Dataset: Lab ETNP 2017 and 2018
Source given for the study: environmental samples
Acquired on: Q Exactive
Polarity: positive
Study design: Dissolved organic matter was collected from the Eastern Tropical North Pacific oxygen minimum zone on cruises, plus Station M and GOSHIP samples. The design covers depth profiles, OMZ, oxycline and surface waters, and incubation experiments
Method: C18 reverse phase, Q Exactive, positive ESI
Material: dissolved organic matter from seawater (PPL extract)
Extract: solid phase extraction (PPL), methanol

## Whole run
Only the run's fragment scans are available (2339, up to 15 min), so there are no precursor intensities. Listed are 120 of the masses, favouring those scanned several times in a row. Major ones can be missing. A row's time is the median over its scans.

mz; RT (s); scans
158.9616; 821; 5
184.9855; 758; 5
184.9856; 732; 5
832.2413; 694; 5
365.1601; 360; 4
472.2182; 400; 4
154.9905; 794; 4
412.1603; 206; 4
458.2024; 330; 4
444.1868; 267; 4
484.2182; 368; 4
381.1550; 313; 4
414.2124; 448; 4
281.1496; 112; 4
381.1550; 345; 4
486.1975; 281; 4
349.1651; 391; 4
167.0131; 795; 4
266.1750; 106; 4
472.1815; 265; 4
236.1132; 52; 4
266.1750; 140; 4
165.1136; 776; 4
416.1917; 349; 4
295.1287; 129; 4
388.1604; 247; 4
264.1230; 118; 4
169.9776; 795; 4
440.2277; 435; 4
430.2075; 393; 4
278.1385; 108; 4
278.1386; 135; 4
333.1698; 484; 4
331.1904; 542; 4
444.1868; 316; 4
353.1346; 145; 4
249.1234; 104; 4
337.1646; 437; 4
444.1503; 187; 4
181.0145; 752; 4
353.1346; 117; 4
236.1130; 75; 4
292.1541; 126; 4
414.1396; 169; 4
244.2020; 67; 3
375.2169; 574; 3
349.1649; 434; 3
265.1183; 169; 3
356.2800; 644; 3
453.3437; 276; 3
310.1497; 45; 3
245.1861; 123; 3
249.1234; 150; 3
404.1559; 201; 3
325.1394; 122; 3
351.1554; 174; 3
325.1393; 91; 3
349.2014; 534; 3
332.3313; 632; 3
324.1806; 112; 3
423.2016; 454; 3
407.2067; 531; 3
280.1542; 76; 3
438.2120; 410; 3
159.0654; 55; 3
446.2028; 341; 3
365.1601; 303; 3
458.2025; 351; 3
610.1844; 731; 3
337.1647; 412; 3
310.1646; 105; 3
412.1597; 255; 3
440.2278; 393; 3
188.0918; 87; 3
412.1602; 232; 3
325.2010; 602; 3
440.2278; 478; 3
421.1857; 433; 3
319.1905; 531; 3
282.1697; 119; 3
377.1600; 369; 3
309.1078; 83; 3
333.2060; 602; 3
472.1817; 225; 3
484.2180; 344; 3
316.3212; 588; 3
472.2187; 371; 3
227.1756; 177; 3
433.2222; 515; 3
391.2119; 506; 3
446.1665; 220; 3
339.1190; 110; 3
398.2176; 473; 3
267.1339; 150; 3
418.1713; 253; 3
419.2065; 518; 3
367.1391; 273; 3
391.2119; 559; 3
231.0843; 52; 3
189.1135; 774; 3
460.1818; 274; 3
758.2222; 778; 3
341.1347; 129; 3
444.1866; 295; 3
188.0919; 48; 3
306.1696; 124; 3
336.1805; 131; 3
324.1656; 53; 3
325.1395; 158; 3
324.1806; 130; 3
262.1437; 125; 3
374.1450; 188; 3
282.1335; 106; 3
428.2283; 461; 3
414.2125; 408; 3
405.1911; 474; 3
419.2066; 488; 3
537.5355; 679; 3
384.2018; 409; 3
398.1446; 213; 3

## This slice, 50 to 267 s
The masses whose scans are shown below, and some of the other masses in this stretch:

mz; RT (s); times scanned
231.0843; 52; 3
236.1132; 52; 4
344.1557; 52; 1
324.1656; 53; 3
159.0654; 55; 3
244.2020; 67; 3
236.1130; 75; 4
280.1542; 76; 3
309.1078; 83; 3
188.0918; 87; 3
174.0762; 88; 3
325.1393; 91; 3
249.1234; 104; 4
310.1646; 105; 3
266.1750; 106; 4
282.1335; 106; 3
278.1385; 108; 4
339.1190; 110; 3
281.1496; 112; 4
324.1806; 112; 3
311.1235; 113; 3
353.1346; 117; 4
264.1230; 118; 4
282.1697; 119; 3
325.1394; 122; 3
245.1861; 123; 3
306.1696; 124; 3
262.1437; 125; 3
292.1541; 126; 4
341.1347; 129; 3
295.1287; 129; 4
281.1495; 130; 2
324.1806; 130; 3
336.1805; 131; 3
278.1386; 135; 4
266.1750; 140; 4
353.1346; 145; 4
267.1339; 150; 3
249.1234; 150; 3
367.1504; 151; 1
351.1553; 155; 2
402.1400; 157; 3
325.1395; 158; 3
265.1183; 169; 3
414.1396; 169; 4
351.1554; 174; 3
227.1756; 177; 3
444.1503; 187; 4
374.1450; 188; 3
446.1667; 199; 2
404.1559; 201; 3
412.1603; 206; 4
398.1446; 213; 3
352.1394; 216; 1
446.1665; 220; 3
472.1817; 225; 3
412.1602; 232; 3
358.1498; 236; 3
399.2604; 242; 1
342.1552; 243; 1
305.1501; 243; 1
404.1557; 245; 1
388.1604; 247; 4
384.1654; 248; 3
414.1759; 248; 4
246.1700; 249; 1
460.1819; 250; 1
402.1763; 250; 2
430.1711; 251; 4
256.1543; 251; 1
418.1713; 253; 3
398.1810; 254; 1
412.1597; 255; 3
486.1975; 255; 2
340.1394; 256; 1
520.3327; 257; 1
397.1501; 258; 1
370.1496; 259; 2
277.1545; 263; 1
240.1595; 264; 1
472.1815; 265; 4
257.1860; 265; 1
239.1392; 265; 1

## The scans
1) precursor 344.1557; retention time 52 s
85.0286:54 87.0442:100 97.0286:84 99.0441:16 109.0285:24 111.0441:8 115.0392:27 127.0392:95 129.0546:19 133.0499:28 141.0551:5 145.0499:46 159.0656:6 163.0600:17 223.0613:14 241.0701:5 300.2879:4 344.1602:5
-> Ion C12H26NO10+, likely [M+NH4]+ of C12H22O10; structure open. Estimated probability 0.99. Likely class: Organooxygen compounds.
Fragment ions:
- 85.0286: C4H5O2+
- 87.0442: C4H7O2+
- 97.0286: C5H5O2+
- 99.0441: C5H7O2+
- 109.0285: C6H5O2+
- 111.0441: C6H7O2+
- 115.0392: C5H7O3+
- 127.0392: C6H7O3+
- 129.0546: C6H9O3+
- 133.0499: C5H9O4+
- 141.0551: C7H9O3+
- 145.0499: C6H9O4+
- 159.0656: C7H11O4+
- 163.0600: C6H11O5+
- 241.0701: C11H13O6+

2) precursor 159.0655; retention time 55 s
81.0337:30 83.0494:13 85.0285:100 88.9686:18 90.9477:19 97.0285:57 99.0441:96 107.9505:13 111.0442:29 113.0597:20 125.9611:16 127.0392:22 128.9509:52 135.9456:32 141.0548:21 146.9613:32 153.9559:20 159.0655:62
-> The ion is C7H11O4+. May be an in-source fragment. Estimated probability 1.00.
Fragment ions:
- 81.0337: C5H5O+ (C2H6O3 lost)
- 83.0494: C5H7O+ (C2H4O3 lost)
- 85.0285: C4H5O2+ (C3H6O2 lost)
- 97.0285: C5H5O2+ (C2H6O2 lost)
- 99.0441: C5H7O2+ (C2H4O2 lost)
- 111.0442: C6H7O2+ (CH4O2 lost)
- 113.0597: C6H9O2+ (CH2O2 lost)
- 127.0392: C6H7O3+ (CH4O lost)
- 141.0548: C7H9O3+ (H2O lost)
- 159.0655: precursor

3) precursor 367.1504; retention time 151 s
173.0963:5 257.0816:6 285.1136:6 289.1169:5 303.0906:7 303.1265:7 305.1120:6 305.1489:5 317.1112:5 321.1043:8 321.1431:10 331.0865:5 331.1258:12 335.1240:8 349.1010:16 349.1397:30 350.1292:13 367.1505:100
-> The ion is C17H23N2O7+. This ion alone may not settle the call. Estimated probability 0.92.
Fragment ions:
- 173.0963: C12H13O+
- 257.0816: C15H13O4+
- 289.1169: C15H17N2O4+ (C2H6O3 lost)
- 305.1120: C15H17N2O5+ (C2H6O2 lost)
- 305.1489: C16H21N2O4+ (CH2O3 lost)
- 321.1431: C16H21N2O5+ (CH2O2 lost)
- 335.1240: C16H19N2O6+ (CH4O lost)
- 349.1397: C17H21N2O6+ (H2O lost)
- 367.1505: precursor

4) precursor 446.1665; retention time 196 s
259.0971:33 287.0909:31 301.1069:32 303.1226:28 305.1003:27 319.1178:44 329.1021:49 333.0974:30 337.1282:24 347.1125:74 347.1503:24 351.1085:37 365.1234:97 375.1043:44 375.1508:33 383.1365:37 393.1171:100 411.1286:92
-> The ion is C19H28NO11+. Estimated probability 0.99.
Fragment ions:
- 287.0909: C16H15O5+
- 301.1069: C17H17O5+
- 303.1226: C17H19O5+
- 319.1178: C17H19O6+
- 329.1021: C18H17O6+
- 333.0974: C17H17O7+
- 337.1282: C17H21O7+
- 347.1125: C18H19O7+
- 351.1085: C17H19O8+
- 365.1234: C18H21O8+
- 375.1508: C16H25NO9+•
- 393.1171: C19H21O9+ (2 H2O + NH3 lost)
- 411.1286: C19H23O10+ (H2O + NH3 lost)

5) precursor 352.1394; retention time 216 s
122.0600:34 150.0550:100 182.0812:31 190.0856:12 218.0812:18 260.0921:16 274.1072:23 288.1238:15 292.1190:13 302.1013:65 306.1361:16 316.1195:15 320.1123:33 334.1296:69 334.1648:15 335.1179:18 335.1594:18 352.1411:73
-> The ion is C17H22NO7+. Estimated probability 1.00.
Fragment ions:
- 122.0600: C7H8NO+
- 150.0550: C8H8NO2+
- 182.0812: C9H12NO3+
- 190.0856: C11H12NO2+
- 218.0812: C12H12NO3+
- 260.0921: C14H14NO4+ (C3H8O3 lost)
- 274.1072: C15H16NO4+ (C2H6O3 lost)
- 288.1238: C16H18NO4+ (CH2O2 + H2O lost)
- 292.1190: C15H18NO5+ (C2H4O2 lost)
- 302.1013: C16H16NO5+
- 316.1195: C17H18NO5+ (2 H2O lost)
- 320.1123: C16H18NO6+ (CH4O lost)
- 334.1296: C17H20NO6+ (H2O lost)
- 352.1411: precursor

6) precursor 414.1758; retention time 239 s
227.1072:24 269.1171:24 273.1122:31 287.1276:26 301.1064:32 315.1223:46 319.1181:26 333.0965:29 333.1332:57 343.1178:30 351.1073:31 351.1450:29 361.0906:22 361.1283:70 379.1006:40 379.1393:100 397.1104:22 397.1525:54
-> Ion C19H28NO9+, likely [M+NH4]+ of C19H24O9; structure open. Estimated probability 0.97.
Fragment ions:
- 227.1072: C15H15O2+
- 269.1171: C17H17O3+
- 273.1122: C16H17O4+
- 287.1276: C17H19O4+
- 301.1064: C17H17O5+
- 315.1223: C18H19O5+
- 319.1181: C17H19O6+
- 333.0965: C17H17O7+
- 333.1332: C18H21O6+
- 343.1178: C19H19O6+
- 351.1073: C17H19O8+
- 351.1450: C18H23O7+ (CH5NO2 lost)
- 361.1283: C19H21O7+ (2 H2O + NH3 lost)
- 379.1393: C19H23O8+ (H2O + NH3 lost)

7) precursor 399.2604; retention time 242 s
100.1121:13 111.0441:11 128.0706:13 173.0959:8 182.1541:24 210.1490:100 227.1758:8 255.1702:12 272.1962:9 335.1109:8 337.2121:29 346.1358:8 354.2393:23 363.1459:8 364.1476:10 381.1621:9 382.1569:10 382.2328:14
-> Ion C19H35N4O5+, likely [M+H]+ of C19H34N4O5; structure open. Estimated probability 0.75.
Fragment ions:
- 100.1121: C6H14N+
- 111.0441: C6H7O2+
- 128.0706: C6H10NO2+
- 173.0959: C12H13O+
- 182.1541: C11H20NO+
- 210.1490: C12H20NO2+
- 227.1758: C12H23N2O2+
- 255.1702: C13H23N2O3+
- 272.1962: C13H26N3O3+
- 337.2121: C18H29N2O4+ (CH6N2O lost)
- 354.2393: C18H32N3O4+ (CH3NO lost)
- 382.2328: C19H32N3O5+ (NH3 lost)

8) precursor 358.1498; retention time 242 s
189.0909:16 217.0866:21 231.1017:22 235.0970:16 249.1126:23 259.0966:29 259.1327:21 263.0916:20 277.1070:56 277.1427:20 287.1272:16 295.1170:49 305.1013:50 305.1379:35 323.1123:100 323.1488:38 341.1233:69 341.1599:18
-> The ion is C16H24NO8+. Estimated probability 1.00.
Fragment ions:
- 189.0909: C12H13O2+
- 217.0866: C13H13O3+
- 231.1017: C14H15O3+
- 235.0970: C13H15O4+
- 249.1126: C14H17O4+
- 259.0966: C15H15O4+
- 263.0916: C14H15O5+
- 277.1070: C15H17O5+
- 295.1170: C15H19O6+ (CH5NO2 lost)
- 305.1013: C16H17O6+ (2 H2O + NH3 lost)
- 323.1123: C16H19O7+ (H2O + NH3 lost)
- 341.1233: C16H21O8+ (NH3 lost)

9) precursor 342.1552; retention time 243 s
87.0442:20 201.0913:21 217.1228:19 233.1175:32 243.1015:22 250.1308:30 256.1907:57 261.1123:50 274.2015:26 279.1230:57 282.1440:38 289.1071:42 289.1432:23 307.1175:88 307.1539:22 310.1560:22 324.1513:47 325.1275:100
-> Ion C16H24NO7+, likely [M+NH4]+ of C16H20O7; structure open. Estimated probability 0.97.
Fragment ions:
- 87.0442: C4H7O2+
- 201.0913: C13H13O2+
- 217.1228: C14H17O2+
- 233.1175: C14H17O3+
- 243.1015: C15H15O3+
- 261.1123: C15H17O4+
- 279.1230: C15H19O5+ (CH5NO2 lost)
- 289.1071: C16H17O5+ (2 H2O + NH3 lost)
- 307.1175: C16H19O6+ (H2O + NH3 lost)
- 325.1275: C16H21O7+ (NH3 lost)

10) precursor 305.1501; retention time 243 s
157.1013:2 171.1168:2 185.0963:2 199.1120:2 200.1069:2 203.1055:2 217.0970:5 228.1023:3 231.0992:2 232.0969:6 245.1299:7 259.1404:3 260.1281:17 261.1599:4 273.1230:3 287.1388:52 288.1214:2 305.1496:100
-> Ion C16H21N2O4+, likely [M+H]+ of C16H20N2O4; structure open. Estimated probability 0.79.
Fragment ions:
- 217.0970: C12H13N2O2+ (C4H8O2 lost)
- 228.1023: C14H14NO2+ (C2H7NO2 lost)
- 232.0969: C13H14NO3+ (C3H7NO lost)
- 260.1281: C15H18NO3+ (CH3NO lost)
- 261.1599: C15H21N2O2+ (CO2 lost)
- 273.1230: C15H17N2O3+ (CH4O lost)
- 287.1388: C16H19N2O3+ (H2O lost)
- 305.1496: precursor

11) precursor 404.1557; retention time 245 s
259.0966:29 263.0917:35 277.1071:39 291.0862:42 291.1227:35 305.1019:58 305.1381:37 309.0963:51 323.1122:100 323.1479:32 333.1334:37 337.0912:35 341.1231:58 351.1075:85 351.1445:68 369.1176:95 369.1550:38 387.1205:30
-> Ion C17H26NO10+, likely [M+NH4]+ of C17H22O10; structure open. Estimated probability 0.93.
Fragment ions:
- 259.0966: C15H15O4+
- 263.0917: C14H15O5+
- 277.1071: C15H17O5+
- 291.0862: C15H15O6+
- 291.1227: C16H19O5+
- 305.1019: C16H17O6+
- 309.0963: C15H17O7+
- 323.1122: C16H19O7+
- 337.0912: C16H17O8+
- 341.1231: C16H21O8+ (CH5NO2 lost)
- 351.1075: C17H19O8+ (2 H2O + NH3 lost)
- 369.1176: C17H21O9+ (H2O + NH3 lost)

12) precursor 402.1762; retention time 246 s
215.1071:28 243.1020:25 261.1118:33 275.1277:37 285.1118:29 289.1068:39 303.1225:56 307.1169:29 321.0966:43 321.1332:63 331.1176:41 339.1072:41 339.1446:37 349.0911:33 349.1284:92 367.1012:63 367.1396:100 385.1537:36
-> Ion C18H28NO9+, likely [M+NH4]+ of C18H24O9; structure open. Estimated probability 0.98.
Fragment ions:
- 215.1071: C14H15O2+
- 243.1020: C15H15O3+
- 261.1118: C15H17O4+
- 275.1277: C16H19O4+
- 285.1118: C17H17O4+
- 289.1068: C16H17O5+
- 303.1225: C17H19O5+
- 307.1169: C16H19O6+
- 321.0966: C16H17O7+
- 321.1332: C17H21O6+
- 331.1176: C18H19O6+
- 339.1072: C16H19O8+
- 339.1446: C17H23O7+ (CH5NO2 lost)
- 349.1284: C18H21O7+ (2 H2O + NH3 lost)
- 367.1396: C18H23O8+ (H2O + NH3 lost)

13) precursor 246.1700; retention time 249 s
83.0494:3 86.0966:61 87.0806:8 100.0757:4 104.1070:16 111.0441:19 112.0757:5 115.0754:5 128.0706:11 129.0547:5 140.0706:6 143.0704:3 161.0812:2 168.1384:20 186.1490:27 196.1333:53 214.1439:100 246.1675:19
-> The ion is C12H24NO4+. Estimated probability 1.00.
Fragment ions:
- 86.0966: C5H12N+
- 87.0806: C5H11O+
- 100.0757: C5H10NO+
- 104.1070: C5H14NO+
- 111.0441: C6H7O2+
- 112.0757: C6H10NO+
- 115.0754: C6H11O2+
- 128.0706: C6H10NO2+
- 129.0547: C6H9O3+
- 168.1384: C10H18NO+ (C2H6O3 lost)
- 186.1490: C10H20NO2+ (C2H4O2 lost)
- 196.1333: C11H18NO2+
- 214.1439: C11H20NO3+ (CH4O lost)
- 246.1675: precursor

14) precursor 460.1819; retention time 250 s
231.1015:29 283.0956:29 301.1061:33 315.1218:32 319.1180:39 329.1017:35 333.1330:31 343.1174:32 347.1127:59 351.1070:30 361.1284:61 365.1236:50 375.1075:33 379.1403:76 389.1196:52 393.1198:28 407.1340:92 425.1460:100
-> The ion is C20H30NO11+. Estimated probability 0.99.
Fragment ions:
- 231.1015: C14H15O3+
- 283.0956: C17H15O4+
- 301.1061: C17H17O5+
- 315.1218: C18H19O5+
- 319.1180: C17H19O6+
- 329.1017: C18H17O6+
- 333.1330: C18H21O6+
- 343.1174: C19H19O6+
- 347.1127: C18H19O7+
- 351.1070: C17H19O8+
- 361.1284: C19H21O7+
- 365.1236: C18H21O8+
- 375.1075: C19H19O8+
- 379.1403: C19H23O8+
- 393.1198: C19H21O9+
- 407.1340: C20H23O9+ (2 H2O + NH3 lost)
- 425.1460: C20H25O10+ (H2O + NH3 lost)

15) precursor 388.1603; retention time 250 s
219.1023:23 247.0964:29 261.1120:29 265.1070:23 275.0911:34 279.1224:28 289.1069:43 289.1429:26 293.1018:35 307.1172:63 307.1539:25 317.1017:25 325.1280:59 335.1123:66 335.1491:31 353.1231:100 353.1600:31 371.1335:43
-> Ion C17H26NO9+, likely [M+NH4]+ of C17H22O9; structure open. Estimated probability 0.98. Likely class: Prenol lipids.
Fragment ions:
- 219.1023: C13H15O3+
- 247.0964: C14H15O4+
- 261.1120: C15H17O4+
- 265.1070: C14H17O5+
- 275.0911: C15H15O5+
- 279.1224: C15H19O5+
- 289.1069: C16H17O5+
- 293.1018: C15H17O6+
- 307.1172: C16H19O6+
- 317.1017: C17H17O6+
- 325.1280: C16H21O7+ (CH5NO2 lost)
- 335.1123: C17H19O7+ (2 H2O + NH3 lost)
- 353.1231: C17H21O8+ (H2O + NH3 lost)
- 371.1335: C17H23O9+ (NH3 lost)

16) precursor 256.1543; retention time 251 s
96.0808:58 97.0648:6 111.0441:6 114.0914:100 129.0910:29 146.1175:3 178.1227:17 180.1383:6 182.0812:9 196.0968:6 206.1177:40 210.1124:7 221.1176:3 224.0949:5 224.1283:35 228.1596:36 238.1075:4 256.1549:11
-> The ion is C13H22NO4+. Estimated probability 0.99.
Fragment ions:
- 96.0808: C6H10N+
- 97.0648: C6H9O+
- 111.0441: C6H7O2+
- 114.0914: C6H12NO+
- 129.0910: C7H13O2+
- 178.1227: C11H16NO+ (C2H6O3 lost)
- 180.1383: C11H18NO+ (C2H4O3 lost)
- 182.0812: C9H12NO3+ (C4H10O lost)
- 196.0968: C10H14NO3+ (C3H8O lost)
- 206.1177: C12H16NO2+
- 210.1124: C11H16NO3+ (C2H6O lost)
- 224.1283: C12H18NO3+ (CH4O lost)
- 228.1596: C12H22NO3+ (CO lost)
- 256.1549: precursor

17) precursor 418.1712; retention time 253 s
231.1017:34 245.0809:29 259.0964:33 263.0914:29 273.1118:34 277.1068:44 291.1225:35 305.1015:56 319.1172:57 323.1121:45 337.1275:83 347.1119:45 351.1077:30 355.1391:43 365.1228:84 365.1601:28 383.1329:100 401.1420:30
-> Ion C18H28NO10+, likely [M+NH4]+ of C18H24O10; structure open. Estimated probability 0.94.
Fragment ions:
- 259.0964: C15H15O4+
- 273.1118: C16H17O4+
- 277.1068: C15H17O5+
- 291.1225: C16H19O5+
- 305.1015: C16H17O6+
- 319.1172: C17H19O6+
- 323.1121: C16H19O7+
- 337.1275: C17H21O7+
- 347.1119: C18H19O7+
- 351.1077: C17H19O8+
- 355.1391: C17H23O8+ (CH5NO2 lost)
- 365.1228: C18H21O8+ (2 H2O + NH3 lost)
- 383.1329: C18H23O9+ (H2O + NH3 lost)

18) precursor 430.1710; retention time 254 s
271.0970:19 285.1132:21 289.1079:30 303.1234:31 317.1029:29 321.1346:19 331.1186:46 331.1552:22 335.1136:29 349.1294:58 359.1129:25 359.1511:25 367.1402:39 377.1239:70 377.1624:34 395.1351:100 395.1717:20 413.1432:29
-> Ion C19H28NO10+, likely [M+NH4]+ of C19H24O10; structure open. Estimated probability 0.96.
Fragment ions:
- 271.0970: C16H15O4+
- 285.1132: C17H17O4+
- 289.1079: C16H17O5+
- 303.1234: C17H19O5+
- 317.1029: C17H17O6+
- 321.1346: C17H21O6+
- 331.1186: C18H19O6+
- 335.1136: C17H19O7+
- 349.1294: C18H21O7+
- 359.1129: C19H19O7+
- 367.1402: C18H23O8+ (CH5NO2 lost)
- 377.1239: C19H21O8+ (2 H2O + NH3 lost)
- 395.1351: C19H23O9+ (H2O + NH3 lost)
- 413.1432: C19H25O10+ (NH3 lost)

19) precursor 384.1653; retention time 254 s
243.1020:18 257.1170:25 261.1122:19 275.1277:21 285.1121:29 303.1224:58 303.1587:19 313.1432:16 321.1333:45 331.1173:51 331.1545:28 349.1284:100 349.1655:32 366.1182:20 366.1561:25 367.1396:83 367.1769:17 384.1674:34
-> The ion is C18H26NO8+. Estimated probability 1.00.
Fragment ions:
- 243.1020: C15H15O3+
- 257.1170: C16H17O3+
- 261.1122: C15H17O4+
- 275.1277: C16H19O4+
- 285.1121: C17H17O4+
- 303.1224: C17H19O5+
- 321.1333: C17H21O6+ (CH5NO2 lost)
- 331.1173: C18H19O6+ (2 H2O + NH3 lost)
- 349.1284: C18H21O7+ (H2O + NH3 lost)
- 366.1561: C18H24NO7+ (H2O lost)
- 367.1396: C18H23O8+ (NH3 lost)
- 384.1674: precursor

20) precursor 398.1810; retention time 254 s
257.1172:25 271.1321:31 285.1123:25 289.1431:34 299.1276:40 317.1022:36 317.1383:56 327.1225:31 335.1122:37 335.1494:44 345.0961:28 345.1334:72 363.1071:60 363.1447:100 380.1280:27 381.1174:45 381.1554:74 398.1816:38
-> Ion C19H28NO8+, likely [M+NH4]+ of C19H24O8; structure open. Estimated probability 0.98.
Fragment ions:
- 257.1172: C16H17O3+
- 271.1321: C17H19O3+
- 285.1123: C17H17O4+
- 289.1431: C17H21O4+
- 299.1276: C18H19O4+
- 317.1022: C17H17O6+
- 317.1383: C18H21O5+
- 327.1225: C19H19O5+
- 335.1122: C17H19O7+
- 335.1494: C18H23O6+ (CH5NO2 lost)
- 345.1334: C19H21O6+ (2 H2O + NH3 lost)
- 363.1447: C19H23O7+ (H2O + NH3 lost)
- 381.1554: C19H25O8+ (NH3 lost)
- 398.1816: precursor

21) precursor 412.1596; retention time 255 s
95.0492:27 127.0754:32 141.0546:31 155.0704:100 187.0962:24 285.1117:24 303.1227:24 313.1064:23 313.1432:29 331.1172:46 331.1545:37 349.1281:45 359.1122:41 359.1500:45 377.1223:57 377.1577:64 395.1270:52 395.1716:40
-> The ion is C19H26NO9+. Estimated probability 0.95.
Fragment ions:
- 95.0492: C6H7O+
- 127.0754: C7H11O2+
- 141.0546: C7H9O3+
- 155.0704: C8H11O3+
- 187.0962: C9H15O4+
- 285.1117: C17H17O4+
- 303.1227: C17H19O5+
- 313.1064: C18H17O5+
- 331.1172: C18H19O6+
- 349.1281: C18H21O7+ (CH5NO2 lost)
- 359.1122: C19H19O7+ (2 H2O + NH3 lost)
- 377.1223: C19H21O8+ (H2O + NH3 lost)

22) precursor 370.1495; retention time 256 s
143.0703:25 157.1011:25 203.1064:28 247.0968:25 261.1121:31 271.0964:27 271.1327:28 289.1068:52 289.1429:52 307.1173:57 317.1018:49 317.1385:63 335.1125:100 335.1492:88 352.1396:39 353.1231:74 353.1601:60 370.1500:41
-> The ion is C17H24NO8+. Estimated probability 0.99.
Fragment ions:
- 143.0703: C7H11O3+
- 157.1011: C12H13+
- 203.1064: C13H15O2+
- 247.0968: C14H15O4+
- 261.1121: C15H17O4+
- 271.0964: C16H15O4+
- 289.1068: C16H17O5+
- 307.1173: C16H19O6+ (CH5NO2 lost)
- 317.1018: C17H17O6+ (2 H2O + NH3 lost)
- 335.1125: C17H19O7+ (H2O + NH3 lost)
- 352.1396: C17H22NO7+ (H2O lost)
- 353.1231: C17H21O8+ (NH3 lost)
- 370.1500: precursor

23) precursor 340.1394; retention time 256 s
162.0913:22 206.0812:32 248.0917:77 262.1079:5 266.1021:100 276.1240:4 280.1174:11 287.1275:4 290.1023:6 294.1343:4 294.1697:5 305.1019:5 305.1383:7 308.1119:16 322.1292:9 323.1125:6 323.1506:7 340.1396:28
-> The ion is C16H22NO7+. Estimated probability 1.00.
Fragment ions:
- 162.0913: C10H12NO+
- 206.0812: C11H12NO3+
- 248.0917: C13H14NO4+ (C3H8O3 lost)
- 262.1079: C14H16NO4+ (C2H6O3 lost)
- 266.1021: C13H16NO5+ (C3H6O2 lost)
- 280.1174: C14H18NO5+ (C2H4O2 lost)
- 290.1023: C15H16NO5+
- 294.1343: C15H20NO5+ (CH2O2 lost)
- 305.1019: C16H17O6+ (H2O + NH3 lost)
- 308.1119: C15H18NO6+ (CH4O lost)
- 322.1292: C16H20NO6+ (H2O lost)
- 323.1125: C16H19O7+ (NH3 lost)
- 340.1396: precursor

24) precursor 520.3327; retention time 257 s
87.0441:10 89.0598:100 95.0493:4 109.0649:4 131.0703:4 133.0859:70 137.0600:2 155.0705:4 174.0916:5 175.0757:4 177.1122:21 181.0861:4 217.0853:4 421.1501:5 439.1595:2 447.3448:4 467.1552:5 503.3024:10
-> Tentative: undecaethylene glycol (C22H46O12, [M+NH4]+), OCCOCCOCCOCCOCCOCCOCCOCCOCCOCCOCCO, or a close isomer. Belongs to Organooxygen compounds.
Fragment ions:
- 87.0441: C4H7O2+
- 89.0598: C4H9O2+
- 131.0703: C6H11O3+
- 133.0859: C6H13O3+
- 177.1122: C8H17O4+

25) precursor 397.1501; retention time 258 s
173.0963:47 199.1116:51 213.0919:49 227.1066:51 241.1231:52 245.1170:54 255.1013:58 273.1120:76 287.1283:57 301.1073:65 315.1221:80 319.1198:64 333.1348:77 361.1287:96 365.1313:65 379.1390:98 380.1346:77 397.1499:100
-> Ion C19H25O9+, likely [M+H]+ of C19H24O9; structure open. Estimated probability 0.94.
Fragment ions:
- 173.0963: C12H13O+
- 199.1116: C14H15O+
- 213.0919: C14H13O2+
- 227.1066: C15H15O2+
- 241.1231: C16H17O2+
- 245.1170: C15H17O3+
- 255.1013: C16H15O3+
- 273.1120: C16H17O4+
- 287.1283: C17H19O4+
- 301.1073: C17H17O5+
- 315.1221: C18H19O5+
- 333.1348: C18H21O6+ (CH2O2 + H2O lost)
- 361.1287: C19H21O7+ (2 H2O lost)
- 379.1390: C19H23O8+ (H2O lost)
- 397.1499: precursor

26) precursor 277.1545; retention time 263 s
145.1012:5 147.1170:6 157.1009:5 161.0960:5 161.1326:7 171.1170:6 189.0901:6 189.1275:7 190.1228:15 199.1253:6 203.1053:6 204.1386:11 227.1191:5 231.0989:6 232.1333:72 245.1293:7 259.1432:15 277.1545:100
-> The ion is C15H21N2O3+. Estimated probability 0.98.
Fragment ions:
- 145.1012: C11H13+
- 147.1170: C11H15+
- 157.1009: C12H13+
- 161.0960: C11H13O+
- 161.1326: C12H17+
- 171.1170: C13H15+
- 189.0901: C12H13O2+ (C3H8N2O lost)
- 189.1275: C13H17O+ (C2H4N2O2 lost)
- 190.1228: C12H16NO+ (C3H5NO2 lost)
- 204.1386: C13H18NO+ (C2H3NO2 lost)
- 227.1191: C14H15N2O+
- 232.1333: C14H18NO2+ (CH3NO lost)
- 245.1293: C14H17N2O2+ (CH4O lost)
- 259.1432: C15H19N2O2+ (H2O lost)
- 277.1545: precursor

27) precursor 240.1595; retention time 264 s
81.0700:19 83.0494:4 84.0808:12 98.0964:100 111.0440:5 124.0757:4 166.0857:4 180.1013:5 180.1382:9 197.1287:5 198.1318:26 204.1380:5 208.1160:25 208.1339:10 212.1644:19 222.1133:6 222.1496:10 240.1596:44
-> The ion is C13H22NO3+. Estimated probability 1.00.
Fragment ions:
- 81.0700: C6H9+
- 83.0494: C5H7O+
- 84.0808: C5H10N+
- 98.0964: C6H12N+
- 111.0440: C6H7O2+
- 180.1013: C10H14NO2+ (C3H8O lost)
- 180.1382: C11H18NO+ (C2H4O2 lost)
- 204.1380: C13H18NO+ (2 H2O lost)
- 208.1339: C12H18NO2+ (CH4O lost)
- 212.1644: C12H22NO2+ (CO lost)
- 222.1496: C13H20NO2+ (H2O lost)
- 240.1596: precursor

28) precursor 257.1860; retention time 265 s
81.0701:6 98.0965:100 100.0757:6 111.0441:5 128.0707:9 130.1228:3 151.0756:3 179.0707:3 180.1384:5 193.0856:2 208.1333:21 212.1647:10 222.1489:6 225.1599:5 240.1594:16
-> Ion C13H25N2O3+, likely [M+H]+ of C13H24N2O3; structure open. Estimated probability 0.88.
Fragment ions:
- 81.0701: C6H9+
- 98.0965: C6H12N+
- 100.0757: C5H10NO+
- 111.0441: C6H7O2+
- 128.0707: C6H10NO2+
- 180.1384: C11H18NO+ (C2H7NO2 lost)
- 208.1333: C12H18NO2+
- 212.1647: C12H22NO2+ (CH3NO lost)
- 222.1489: C13H20NO2+ (H2O + NH3 lost)
- 225.1599: C12H21N2O2+ (CH4O lost)
- 240.1594: C13H22NO3+ (NH3 lost)

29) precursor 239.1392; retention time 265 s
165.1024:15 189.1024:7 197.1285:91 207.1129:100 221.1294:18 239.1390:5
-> Ion C12H19N2O3+, likely [M+H]+ of C12H18N2O3; structure open. Estimated probability 0.92.
Fragment ions:
- 165.1024: C9H13N2O+ (C3H6O2 lost)
- 189.1024: C11H13N2O+
- 197.1285: C10H17N2O2+ (C2H2O lost)
- 207.1129: C11H15N2O2+ (CH4O lost)
- 221.1294: C12H17N2O2+ (H2O lost)
- 239.1390: precursor

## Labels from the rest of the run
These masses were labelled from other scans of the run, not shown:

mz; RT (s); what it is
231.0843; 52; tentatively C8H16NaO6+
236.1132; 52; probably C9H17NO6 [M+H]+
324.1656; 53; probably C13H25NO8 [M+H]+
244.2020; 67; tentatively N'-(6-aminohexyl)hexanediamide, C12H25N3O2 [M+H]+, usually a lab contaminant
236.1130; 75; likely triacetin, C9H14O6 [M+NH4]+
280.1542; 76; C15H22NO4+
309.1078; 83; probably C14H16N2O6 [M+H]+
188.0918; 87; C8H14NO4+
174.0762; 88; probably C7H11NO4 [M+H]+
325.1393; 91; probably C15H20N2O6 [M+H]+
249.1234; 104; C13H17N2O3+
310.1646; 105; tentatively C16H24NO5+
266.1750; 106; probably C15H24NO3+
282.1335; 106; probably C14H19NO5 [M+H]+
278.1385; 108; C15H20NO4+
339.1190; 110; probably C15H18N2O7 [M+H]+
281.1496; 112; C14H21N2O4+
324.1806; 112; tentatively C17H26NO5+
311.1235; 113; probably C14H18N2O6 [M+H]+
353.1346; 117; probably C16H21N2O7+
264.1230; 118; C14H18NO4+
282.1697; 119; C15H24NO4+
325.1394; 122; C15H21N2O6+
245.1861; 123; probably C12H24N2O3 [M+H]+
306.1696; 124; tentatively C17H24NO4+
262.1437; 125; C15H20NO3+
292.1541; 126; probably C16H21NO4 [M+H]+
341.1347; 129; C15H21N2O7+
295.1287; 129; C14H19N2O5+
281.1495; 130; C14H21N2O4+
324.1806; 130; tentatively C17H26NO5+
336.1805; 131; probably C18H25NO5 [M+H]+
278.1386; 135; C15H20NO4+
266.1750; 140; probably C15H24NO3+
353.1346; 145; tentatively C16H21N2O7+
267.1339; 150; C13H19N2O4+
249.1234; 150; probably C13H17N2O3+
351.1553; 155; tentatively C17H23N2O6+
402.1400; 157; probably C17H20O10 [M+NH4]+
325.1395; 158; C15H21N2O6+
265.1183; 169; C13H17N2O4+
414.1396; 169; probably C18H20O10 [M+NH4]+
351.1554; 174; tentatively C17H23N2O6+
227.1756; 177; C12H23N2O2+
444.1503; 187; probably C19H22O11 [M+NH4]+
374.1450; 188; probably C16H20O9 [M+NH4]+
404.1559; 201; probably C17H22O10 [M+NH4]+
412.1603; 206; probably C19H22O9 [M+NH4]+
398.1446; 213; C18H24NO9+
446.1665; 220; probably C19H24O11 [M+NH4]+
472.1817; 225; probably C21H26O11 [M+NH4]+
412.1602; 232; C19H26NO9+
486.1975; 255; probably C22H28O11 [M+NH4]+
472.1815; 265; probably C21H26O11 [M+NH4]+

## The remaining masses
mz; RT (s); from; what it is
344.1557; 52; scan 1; probably C12H22O10 [M+NH4]+
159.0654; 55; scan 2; C7H11O4+
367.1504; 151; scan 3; probably C17H23N2O7+
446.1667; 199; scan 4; C19H28NO11+
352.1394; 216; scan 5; C17H22NO7+
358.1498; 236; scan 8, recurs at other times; C16H24NO8+ (perhaps background, or a peak's tail)
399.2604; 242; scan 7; probably C19H34N4O5 [M+H]+
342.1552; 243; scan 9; probably C16H20O7 [M+NH4]+
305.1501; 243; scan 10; probably C16H20N2O4 [M+H]+
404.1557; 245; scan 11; probably C17H22O10 [M+NH4]+
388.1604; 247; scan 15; probably C17H22O9 [M+NH4]+
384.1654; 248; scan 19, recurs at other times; C18H26NO8+ (perhaps background, or a peak's tail)
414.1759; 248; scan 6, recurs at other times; probably C19H24O9 [M+NH4]+ (perhaps background, or a peak's tail)
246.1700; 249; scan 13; C12H24NO4+
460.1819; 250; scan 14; C20H30NO11+
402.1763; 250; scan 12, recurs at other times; probably C18H24O9 [M+NH4]+ (perhaps background, or a peak's tail)
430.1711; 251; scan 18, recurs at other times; probably C19H24O10 [M+NH4]+ (perhaps background, or a peak's tail)
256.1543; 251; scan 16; C13H22NO4+
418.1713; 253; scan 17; probably C18H24O10 [M+NH4]+
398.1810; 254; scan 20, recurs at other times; probably C19H24O8 [M+NH4]+ (perhaps background, or a peak's tail)
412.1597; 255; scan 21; C19H26NO9+
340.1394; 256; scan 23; C16H22NO7+
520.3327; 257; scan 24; tentatively undecaethylene glycol or an isomer, C22H46O12 [M+NH4]+, usually a lab contaminant
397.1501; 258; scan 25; probably C19H24O9 [M+H]+
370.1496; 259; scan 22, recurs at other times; C17H24NO8+ (perhaps background, or a peak's tail)
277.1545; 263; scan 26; C15H21N2O3+
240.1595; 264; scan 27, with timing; probably [M+H-NH3]+ of the molecule that gives 257.1860 (C13H24N2O3)
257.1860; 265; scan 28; probably C13H24N2O3 [M+H]+
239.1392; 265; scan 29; probably C12H18N2O3 [M+H]+

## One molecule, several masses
- At 265 s, 2 masses probably come from one molecule, C13H24N2O3: 257.1860 [M+H]+ and 240.1595 [M+H-NH3]+.